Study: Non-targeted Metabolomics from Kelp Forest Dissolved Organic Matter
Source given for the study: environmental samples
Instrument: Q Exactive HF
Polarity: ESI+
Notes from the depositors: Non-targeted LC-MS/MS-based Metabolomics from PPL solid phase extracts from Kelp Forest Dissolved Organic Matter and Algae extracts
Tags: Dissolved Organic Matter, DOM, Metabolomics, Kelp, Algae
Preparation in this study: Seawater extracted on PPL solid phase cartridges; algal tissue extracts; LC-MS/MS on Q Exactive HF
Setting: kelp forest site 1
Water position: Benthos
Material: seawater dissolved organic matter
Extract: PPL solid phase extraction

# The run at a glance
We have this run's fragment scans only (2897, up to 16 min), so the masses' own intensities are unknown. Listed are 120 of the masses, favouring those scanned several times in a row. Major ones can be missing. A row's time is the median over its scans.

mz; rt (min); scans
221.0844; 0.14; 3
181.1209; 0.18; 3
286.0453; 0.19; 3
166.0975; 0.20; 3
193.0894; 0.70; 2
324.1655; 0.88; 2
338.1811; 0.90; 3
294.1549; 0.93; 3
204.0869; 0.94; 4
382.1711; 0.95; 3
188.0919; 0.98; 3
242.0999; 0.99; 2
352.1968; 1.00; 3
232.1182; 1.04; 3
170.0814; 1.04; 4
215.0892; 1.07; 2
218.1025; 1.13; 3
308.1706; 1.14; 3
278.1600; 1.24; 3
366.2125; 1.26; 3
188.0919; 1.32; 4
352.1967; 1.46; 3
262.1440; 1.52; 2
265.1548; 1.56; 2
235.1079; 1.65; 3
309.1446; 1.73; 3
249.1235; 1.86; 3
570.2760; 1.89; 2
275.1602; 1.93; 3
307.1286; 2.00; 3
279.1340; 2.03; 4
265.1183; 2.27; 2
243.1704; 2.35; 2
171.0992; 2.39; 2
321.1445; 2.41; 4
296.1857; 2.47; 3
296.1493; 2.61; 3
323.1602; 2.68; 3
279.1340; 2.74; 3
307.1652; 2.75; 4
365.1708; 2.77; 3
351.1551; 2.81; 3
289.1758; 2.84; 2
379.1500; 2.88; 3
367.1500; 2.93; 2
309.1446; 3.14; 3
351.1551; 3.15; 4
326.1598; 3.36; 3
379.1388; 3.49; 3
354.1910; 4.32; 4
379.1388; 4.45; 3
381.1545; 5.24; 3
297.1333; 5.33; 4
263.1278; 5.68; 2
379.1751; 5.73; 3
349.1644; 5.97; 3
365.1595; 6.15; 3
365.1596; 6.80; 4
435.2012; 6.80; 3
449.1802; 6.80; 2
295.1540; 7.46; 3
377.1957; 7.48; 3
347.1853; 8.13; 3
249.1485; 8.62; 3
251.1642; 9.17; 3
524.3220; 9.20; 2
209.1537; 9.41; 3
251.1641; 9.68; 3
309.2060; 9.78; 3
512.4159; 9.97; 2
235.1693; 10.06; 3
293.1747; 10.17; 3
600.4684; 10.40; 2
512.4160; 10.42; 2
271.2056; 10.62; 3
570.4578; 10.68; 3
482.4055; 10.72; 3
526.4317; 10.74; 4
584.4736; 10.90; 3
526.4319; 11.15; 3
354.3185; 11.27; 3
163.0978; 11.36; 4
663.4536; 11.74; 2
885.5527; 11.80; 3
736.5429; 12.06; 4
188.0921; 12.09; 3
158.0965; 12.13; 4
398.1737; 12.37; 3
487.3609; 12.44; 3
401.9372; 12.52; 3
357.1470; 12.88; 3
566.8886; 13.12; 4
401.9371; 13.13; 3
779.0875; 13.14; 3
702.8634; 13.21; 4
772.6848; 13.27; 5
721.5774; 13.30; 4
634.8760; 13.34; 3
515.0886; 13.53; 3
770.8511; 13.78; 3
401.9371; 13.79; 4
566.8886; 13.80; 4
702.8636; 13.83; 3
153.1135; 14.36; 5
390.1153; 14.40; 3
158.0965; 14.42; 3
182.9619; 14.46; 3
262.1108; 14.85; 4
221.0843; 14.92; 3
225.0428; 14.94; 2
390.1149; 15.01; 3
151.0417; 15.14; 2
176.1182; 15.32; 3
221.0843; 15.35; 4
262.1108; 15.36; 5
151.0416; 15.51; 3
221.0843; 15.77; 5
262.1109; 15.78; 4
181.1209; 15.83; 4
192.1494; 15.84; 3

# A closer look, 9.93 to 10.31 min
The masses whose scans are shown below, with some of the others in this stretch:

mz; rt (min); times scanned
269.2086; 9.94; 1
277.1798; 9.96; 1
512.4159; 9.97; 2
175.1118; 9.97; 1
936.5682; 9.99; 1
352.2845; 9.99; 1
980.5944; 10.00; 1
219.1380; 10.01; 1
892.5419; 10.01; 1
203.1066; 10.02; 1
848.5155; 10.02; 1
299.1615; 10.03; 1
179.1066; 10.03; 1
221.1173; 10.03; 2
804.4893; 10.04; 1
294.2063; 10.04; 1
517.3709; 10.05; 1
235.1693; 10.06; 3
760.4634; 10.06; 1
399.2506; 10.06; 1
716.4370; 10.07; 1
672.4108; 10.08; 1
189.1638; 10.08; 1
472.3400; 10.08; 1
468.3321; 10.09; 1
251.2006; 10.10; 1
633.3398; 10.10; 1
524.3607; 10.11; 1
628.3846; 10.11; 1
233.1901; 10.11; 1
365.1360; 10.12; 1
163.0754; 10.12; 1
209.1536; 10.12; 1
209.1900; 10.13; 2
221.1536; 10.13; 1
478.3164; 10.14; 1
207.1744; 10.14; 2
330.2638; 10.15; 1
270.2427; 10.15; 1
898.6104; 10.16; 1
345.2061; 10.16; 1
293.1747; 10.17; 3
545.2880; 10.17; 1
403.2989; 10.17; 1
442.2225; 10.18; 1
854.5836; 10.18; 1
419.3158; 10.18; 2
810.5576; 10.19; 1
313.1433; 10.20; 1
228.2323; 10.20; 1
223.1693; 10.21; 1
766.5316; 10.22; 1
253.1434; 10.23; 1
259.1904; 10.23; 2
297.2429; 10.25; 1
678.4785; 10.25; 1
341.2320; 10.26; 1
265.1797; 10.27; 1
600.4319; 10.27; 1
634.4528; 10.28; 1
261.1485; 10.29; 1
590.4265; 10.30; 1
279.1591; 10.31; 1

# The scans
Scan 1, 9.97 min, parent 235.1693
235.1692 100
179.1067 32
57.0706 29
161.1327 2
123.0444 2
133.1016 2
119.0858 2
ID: Losses from the precursor: C4H8 to 179.1067. [M+H]+ of C15H22O2, probably 3,5-Ditert-butyl-4-hydroxybenzaldehyde, CC(C)(C)c1cc(C=O)cc(C(C)(C)C)c1O.
Ranked candidates for C15H22O2 [M+H]+: 87% 3,5-Ditert-butyl-4-hydroxybenzaldehyde, CC(C)(C)c1cc(C=O)cc(C(C)(C)C)c1O; 6% 3,5-Di-tert-butylsalicylaldehyde, CC(C)(C)c1cc(C=O)c(O)c(C(C)(C)C)c1; 7% none of these

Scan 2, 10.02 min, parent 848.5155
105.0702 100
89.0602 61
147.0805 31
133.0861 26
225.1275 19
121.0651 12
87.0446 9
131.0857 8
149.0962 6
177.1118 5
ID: Ion C46H74NO13+, likely [M+NH4]+ of C46H70O13; structure open.
Ranked candidates for C46H70O13 [M+NH4]+: 11% CC(OCCOCCOCCOCCOCCOCCOCCOCCOCCOCCOCCOCCOc1ccc(C(C)c2ccccc2)cc1)c1ccccc1 (in silico); 89% none of these

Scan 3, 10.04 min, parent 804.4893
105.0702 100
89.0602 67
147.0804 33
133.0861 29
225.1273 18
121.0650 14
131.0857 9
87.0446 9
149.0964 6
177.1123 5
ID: Ion C44H70NO12+, likely [M+NH4]+ of C44H66O12; structure open.

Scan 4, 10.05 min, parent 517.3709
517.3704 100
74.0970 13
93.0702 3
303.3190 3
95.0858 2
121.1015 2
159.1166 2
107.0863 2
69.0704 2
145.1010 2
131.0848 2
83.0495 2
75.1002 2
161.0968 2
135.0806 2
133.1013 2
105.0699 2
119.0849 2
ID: Ion C26H54NaO8+, likely [M+Na]+ of C26H54O8; structure open. Likely class: Organooxygen compounds. Another ion of the same compound would help confirm this.

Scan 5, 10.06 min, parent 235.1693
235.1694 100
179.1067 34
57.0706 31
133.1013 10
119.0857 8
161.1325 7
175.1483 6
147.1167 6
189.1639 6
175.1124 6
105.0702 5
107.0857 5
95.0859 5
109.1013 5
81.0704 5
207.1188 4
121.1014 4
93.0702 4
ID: Losses from the precursor: CH2O2 to 189.1639, C4H8 to 179.1067, C2H4O2 to 175.1483. Ion C15H23O2+, likely [M+H]+ of C15H22O2; structure open.

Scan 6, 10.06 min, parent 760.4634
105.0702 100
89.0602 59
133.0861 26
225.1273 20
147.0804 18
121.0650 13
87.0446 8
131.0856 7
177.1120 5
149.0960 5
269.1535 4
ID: Low-mass fragments fit 147.0804 C10H11O+, 133.0861 C6H13O3+, 121.0650 C8H9O+, 105.0702 C8H9+, 89.0602 C4H9O2+.

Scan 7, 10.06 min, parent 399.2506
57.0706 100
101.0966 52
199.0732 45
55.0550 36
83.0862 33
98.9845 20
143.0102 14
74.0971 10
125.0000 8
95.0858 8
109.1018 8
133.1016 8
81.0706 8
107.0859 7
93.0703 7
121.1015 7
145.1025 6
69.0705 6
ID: [M+H]+ of C18H39O7P; best candidate, uncertain: Tri(butoxyethyl)phosphate, CCCCOCCOP(=O)(OCCOCCCC)OCCOCCCC.
Ranked candidates for C18H39O7P [M+H]+: 65% Tri(butoxyethyl)phosphate, CCCCOCCOP(=O)(OCCOCCCC)OCCOCCCC; 3% tris[2-(2-methylpropoxy)ethyl] phosphate, CC(C)COCCOP(=O)(OCCOCC(C)C)OCCOCC(C)C; 3% tris(2-butan-2-yloxyethyl) phosphate, CCC(C)OCCOP(=O)(OCCOC(C)CC)OCCOC(C)CC; 29% none of these

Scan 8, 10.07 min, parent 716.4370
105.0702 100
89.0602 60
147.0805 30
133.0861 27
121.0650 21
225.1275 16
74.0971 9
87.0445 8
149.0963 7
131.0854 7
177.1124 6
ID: Ion formula probably C40H62NO10+.

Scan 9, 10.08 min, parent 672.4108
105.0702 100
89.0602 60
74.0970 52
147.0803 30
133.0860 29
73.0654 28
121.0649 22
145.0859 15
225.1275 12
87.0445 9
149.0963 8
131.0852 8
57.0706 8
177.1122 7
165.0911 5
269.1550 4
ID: Low-mass fragments fit 147.0803 C10H11O+, 133.0860 C6H13O3+, 105.0702 C8H9+, 89.0602 C4H9O2+, 74.0970 C4H12N+. Tentative formulas, best first: C38H58NO9+, score 0.73. The first would be C38H57NO9 as [M+H]+.

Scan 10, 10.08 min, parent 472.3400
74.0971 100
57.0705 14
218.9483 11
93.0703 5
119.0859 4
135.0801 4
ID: Ion formula probably C27H47NNaO4+. Another ion of the same compound would help confirm this.

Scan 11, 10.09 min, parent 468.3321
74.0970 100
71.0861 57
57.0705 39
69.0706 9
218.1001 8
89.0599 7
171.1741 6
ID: Ion formula probably C26H46NO6+. Another ion of the same compound would help confirm this.

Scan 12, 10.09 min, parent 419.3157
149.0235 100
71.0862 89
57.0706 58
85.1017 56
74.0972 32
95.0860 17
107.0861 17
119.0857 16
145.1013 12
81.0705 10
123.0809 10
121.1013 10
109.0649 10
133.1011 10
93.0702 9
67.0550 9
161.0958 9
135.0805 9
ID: Likely Diisononyl phthalate, CC(C)CCCCCCOC(=O)c1ccccc1C(=O)OCCCCCCC(C)C or a close isomer (C26H42O4, [M+H]+). Likely class: Benzene and substituted derivatives.
Ranked candidates for C26H42O4 [M+H]+: 45% Diisononyl phthalate, CC(C)CCCCCCOC(=O)c1ccccc1C(=O)OCCCCCCC(C)C; 7% Bis(3,5,5-trimethylhexyl) phthalate, CC(CCOC(=O)c1ccccc1C(=O)OCCC(C)CC(C)(C)C)CC(C)(C)C; 6% Dinonyl phthalate, CCCCCCCCCOC(=O)c1ccccc1C(=O)OCCCCCCCCC; 5% Maxacalcitol, C=C1C(=CC=C2CCCC3(C)C2CCC3C(C)OCCC(C)(C)O)CC(O)CC1O; 5% bis(2,4-dimethylheptyl) benzene-1,2-dicarboxylate, CCCC(C)CC(C)COC(=O)c1ccccc1C(=O)OCC(C)CC(C)CCC; 32% none of these

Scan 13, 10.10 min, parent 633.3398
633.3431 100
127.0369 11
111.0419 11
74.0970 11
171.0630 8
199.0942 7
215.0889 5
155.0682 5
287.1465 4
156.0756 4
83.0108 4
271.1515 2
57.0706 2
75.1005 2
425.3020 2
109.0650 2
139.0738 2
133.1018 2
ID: Ion formula probably C36H50NaO8+. Another ion of the same compound would help confirm this.

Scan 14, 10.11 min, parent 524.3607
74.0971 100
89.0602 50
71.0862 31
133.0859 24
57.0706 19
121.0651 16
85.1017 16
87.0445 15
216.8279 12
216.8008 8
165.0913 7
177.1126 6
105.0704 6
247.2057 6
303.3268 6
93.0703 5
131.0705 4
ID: Low-mass fragments fit 133.0859 C6H13O3+, 121.0651 C8H9O+, 89.0602 C4H9O2+, 85.1017 C6H13+, 74.0971 C4H12N+.

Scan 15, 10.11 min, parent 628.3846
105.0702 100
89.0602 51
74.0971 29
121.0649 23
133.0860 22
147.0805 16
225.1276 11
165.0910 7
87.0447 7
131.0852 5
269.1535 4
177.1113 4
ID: Ion formula probably C36H54NO8+. A better scan would help confirm this.

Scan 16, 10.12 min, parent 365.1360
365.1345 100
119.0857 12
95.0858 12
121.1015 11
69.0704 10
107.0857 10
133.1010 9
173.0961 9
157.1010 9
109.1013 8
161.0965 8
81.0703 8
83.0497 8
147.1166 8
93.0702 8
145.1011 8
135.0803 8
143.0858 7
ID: Likely Di(propylene glycol) dibenzoate, CC(COCC(C)OC(=O)c1ccccc1)OC(=O)c1ccccc1 or a close isomer (C20H22O5, [M+Na]+). Another ion of the same compound would help confirm this.

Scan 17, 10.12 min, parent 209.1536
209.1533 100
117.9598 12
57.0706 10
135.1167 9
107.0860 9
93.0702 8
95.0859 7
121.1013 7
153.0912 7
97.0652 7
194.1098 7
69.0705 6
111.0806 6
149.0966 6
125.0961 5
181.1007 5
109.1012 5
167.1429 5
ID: Losses from the precursor: C2H2O to 167.1429, C4H8 to 153.0912. The ion is C13H21O2+.

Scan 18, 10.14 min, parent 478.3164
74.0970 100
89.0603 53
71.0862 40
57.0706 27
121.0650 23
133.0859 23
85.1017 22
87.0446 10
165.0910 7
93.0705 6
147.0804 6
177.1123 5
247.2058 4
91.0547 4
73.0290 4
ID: Ion formula probably C27H44NO6+.

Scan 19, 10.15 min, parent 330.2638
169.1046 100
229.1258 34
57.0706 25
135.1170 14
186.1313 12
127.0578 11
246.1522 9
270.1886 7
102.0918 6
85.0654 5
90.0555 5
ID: Ion formula probably C18H36NO4+. Much of the strong signal is not assigned to this ion.

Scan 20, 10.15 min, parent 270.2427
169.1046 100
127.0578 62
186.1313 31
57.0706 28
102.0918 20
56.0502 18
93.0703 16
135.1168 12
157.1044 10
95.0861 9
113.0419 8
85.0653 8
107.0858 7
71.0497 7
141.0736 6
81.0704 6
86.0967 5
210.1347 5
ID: Ion formula probably C16H32NO2+. Much of the strong signal is not assigned to this ion.

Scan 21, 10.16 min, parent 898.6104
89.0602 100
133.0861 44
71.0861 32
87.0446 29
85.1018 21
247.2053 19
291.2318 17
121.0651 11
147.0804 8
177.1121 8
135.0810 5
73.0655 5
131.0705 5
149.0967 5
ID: [M+NH4]+ of C45H84O16; a weak lead is CCCCCCCCCc1ccc(OCCOCCOCCOCCOCCOCCOCCOCCOCCOCCOCCOCCOCCOCCOCCO)cc1 or something close to it.
Ranked candidates for C45H84O16 [M+NH4]+: 39% CCCCCCCCCc1ccc(OCCOCCOCCOCCOCCOCCOCCOCCOCCOCCOCCOCCOCCOCCOCCO)cc1; 4% CCC(C)CCC(CC)c1ccc(OCCOCCOCCOCCOCCOCCOCCOCCOCCOCCOCCOCCOCCOCCOCCO)cc1; 57% none of these

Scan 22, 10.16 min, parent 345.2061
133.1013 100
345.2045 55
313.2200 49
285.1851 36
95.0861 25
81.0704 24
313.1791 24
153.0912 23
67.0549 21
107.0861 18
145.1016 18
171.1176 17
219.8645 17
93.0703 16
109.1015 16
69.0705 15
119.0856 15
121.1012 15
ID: Losses from the precursor: C2H4O2 to 285.1851. Low-mass fragments fit 145.1016 C11H13+, 133.1013 C10H13+, 107.0861 C8H11+, 95.0861 C7H11+, 81.0704 C6H9+.

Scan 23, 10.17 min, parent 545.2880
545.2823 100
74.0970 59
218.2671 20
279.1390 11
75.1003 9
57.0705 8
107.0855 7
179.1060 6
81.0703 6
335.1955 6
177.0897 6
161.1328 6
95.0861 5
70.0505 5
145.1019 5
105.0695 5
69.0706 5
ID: Low-mass fragments fit 161.1328 C12H17+, 107.0855 C8H11+, 95.0861 C7H11+, 81.0703 C6H9+, 74.0970 C4H12N+.

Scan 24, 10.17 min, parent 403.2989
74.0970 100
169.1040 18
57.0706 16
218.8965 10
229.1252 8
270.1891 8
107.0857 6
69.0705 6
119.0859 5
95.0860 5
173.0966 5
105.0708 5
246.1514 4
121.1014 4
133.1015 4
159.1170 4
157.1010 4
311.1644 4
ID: Low-mass fragments fit 119.0859 C9H11+, 107.0857 C8H11+, 95.0860 C7H11+, 74.0970 C4H12N+, 69.0705 C5H9+. Tentative formulas, best first: C21H43N2O3S+, score 0.08.

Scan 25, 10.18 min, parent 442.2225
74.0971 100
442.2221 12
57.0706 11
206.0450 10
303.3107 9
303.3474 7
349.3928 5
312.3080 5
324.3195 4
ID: Ion formula probably C25H32NO6+.

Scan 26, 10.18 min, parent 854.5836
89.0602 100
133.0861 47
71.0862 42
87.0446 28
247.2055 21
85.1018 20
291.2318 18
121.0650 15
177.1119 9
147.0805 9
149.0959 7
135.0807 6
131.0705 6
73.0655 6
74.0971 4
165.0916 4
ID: [M+NH4]+ of C43H80O15; a weak lead is CCCCCCCCCc1ccc(OCCOCCOCCOCCOCCOCCOCCOCCOCCOCCOCCOCCOCCOCCO)cc1 or something close to it.
Ranked candidates for C43H80O15 [M+NH4]+: 33% CCCCCCCCCc1ccc(OCCOCCOCCOCCOCCOCCOCCOCCOCCOCCOCCOCCOCCOCCO)cc1; 6% CCC(C)CCC(CC)c1ccc(OCCOCCOCCOCCOCCOCCOCCOCCOCCOCCOCCOCCOCCOCCO)cc1; 4% CCCCCCC(C)(C)c1ccc(OCCOCCOCCOCCOCCOCCOCCOCCOCCOCCOCCOCCOCCOCCO)cc1; 57% none of these

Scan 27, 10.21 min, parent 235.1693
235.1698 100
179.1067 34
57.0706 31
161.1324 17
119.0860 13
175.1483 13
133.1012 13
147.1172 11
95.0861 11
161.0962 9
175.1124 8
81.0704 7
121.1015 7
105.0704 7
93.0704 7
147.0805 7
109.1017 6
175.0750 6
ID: Losses from the precursor: C4H8 to 179.1067, C2H4O2 to 175.1483. Ion C15H23O2+, likely [M+H]+ of C15H22O2; structure open.

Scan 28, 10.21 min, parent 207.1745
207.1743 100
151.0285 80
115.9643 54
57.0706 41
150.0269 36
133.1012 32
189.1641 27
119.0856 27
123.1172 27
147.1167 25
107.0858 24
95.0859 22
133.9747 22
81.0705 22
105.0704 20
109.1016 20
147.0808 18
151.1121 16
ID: Losses from the precursor: H2O to 189.1641, C4H8 to 151.1121. The ion is C14H23O+.
Ranked candidates for C14H22O [M+H]+: 13% CC(=O)C(C)=CC1C(C)=CCCC1(C)C; 6% C=C1CCC(=O)CCCC2C1CC2(C)C; 6% CC1=CC2(C=CC(C)O2)C(C(C)C)CC1; 3% CC(C)=CCCC1=CCC(C=O)C(C)C1; 72% none of these

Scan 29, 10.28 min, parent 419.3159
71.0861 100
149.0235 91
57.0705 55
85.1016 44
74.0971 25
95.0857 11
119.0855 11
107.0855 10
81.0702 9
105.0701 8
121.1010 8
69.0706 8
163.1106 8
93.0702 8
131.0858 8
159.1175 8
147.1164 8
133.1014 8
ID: [M+H]+ of C26H42O4; a weak lead is Diisononyl phthalate, CC(C)CCCCCCOC(=O)c1ccccc1C(=O)OCCCCCCC(C)C or something close to it.

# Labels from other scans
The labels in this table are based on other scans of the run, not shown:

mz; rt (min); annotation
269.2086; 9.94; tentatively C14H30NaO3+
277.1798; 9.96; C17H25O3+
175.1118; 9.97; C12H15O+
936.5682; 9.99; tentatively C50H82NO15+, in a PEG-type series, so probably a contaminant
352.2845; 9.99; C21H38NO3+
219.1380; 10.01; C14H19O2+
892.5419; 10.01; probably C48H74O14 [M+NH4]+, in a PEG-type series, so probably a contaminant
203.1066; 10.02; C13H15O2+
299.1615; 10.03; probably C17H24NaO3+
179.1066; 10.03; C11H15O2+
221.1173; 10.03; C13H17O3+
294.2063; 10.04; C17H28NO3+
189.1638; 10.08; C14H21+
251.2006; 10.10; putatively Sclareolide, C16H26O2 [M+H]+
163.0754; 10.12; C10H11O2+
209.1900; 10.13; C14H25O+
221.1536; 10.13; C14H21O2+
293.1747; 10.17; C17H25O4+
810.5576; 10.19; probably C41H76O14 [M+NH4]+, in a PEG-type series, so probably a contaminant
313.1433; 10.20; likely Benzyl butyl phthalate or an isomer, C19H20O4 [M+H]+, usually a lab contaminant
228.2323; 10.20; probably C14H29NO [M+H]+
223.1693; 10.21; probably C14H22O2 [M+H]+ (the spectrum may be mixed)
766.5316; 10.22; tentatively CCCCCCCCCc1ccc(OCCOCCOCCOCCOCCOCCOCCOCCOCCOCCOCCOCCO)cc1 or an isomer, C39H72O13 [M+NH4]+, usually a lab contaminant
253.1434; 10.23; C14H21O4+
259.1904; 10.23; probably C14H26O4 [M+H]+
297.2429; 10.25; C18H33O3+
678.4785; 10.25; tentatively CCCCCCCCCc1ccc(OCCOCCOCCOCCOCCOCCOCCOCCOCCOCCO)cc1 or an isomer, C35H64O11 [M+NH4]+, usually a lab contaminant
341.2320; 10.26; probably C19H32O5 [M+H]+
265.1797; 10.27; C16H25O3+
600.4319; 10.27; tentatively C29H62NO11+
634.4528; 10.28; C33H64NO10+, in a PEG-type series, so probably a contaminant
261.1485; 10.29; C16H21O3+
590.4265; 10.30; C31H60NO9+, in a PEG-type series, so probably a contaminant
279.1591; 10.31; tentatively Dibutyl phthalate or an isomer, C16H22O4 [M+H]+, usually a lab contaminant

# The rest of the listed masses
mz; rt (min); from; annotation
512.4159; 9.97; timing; probably [M+NH4]+ of the molecule that gives 517.3709 (C26H54O8)
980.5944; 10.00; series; probably a PEG-type polymer or detergent, one of a series with steps of C2H4O
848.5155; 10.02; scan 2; probably C46H70O13 [M+NH4]+, in a PEG-type series, so probably a contaminant
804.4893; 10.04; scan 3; probably C44H66O12 [M+NH4]+, in a PEG-type series, so probably a contaminant
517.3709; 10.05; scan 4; probably C26H54O8 [M+Na]+
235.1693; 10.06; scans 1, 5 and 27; likely 3,5-Ditert-butyl-4-hydroxybenzaldehyde, C15H22O2 [M+H]+, usually a lab contaminant
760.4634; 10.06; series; probably a PEG-type polymer or detergent, one of a series with steps of C2H4O
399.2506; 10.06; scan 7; tentatively Tri(butoxyethyl)phosphate, C18H39O7P [M+H]+, usually a lab contaminant
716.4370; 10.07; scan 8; tentatively C40H62NO10+, in a PEG-type series, so probably a contaminant
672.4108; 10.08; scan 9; unknown
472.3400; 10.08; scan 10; tentatively C27H47NNaO4+
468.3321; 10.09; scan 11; tentatively C26H46NO6+
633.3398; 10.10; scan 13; tentatively C36H50NaO8+
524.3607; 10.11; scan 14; unknown
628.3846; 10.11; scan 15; tentatively C36H54NO8+
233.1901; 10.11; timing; probably [M+H-H2O]+ of the molecule that gives 251.2006 (putatively Sclareolide)
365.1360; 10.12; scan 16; likely Di(propylene glycol) dibenzoate or an isomer, C20H22O5 [M+Na]+, usually a lab contaminant
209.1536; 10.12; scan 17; C13H21O2+
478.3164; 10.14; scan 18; tentatively C27H44NO6+
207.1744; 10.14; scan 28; C14H23O+
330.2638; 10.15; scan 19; tentatively C18H36NO4+ (the spectrum may be mixed)
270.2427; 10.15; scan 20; tentatively C16H32NO2+ (the spectrum may be mixed)
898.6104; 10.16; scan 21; tentatively CCCCCCCCCc1ccc(OCCOCCOCCOCCOCCOCCOCCOCCOCCOCCOCCOCCOCCOCCOCCO)cc1 or an isomer, C45H84O16 [M+NH4]+, usually a lab contaminant
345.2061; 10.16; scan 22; unknown
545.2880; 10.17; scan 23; unknown
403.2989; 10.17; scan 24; unknown
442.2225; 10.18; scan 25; tentatively C25H32NO6+
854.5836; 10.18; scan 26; tentatively CCCCCCCCCc1ccc(OCCOCCOCCOCCOCCOCCOCCOCCOCCOCCOCCOCCOCCOCCO)cc1 or an isomer, C43H80O15 [M+NH4]+, usually a lab contaminant
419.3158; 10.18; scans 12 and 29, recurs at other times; likely Diisononyl phthalate or an isomer, C26H42O4 [M+H]+, usually a lab contaminant (perhaps background, or a peak's tail)

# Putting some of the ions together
- At 10.05 min, 2 masses probably come from one molecule, C26H54O8: 517.3709 [M+Na]+ and 512.4159 [M+NH4]+.
- At 10.10 min, 2 masses probably come from one molecule, putatively Sclareolide (C16H26O2): 251.2006 [M+H]+ and 233.1901 [M+H-H2O]+.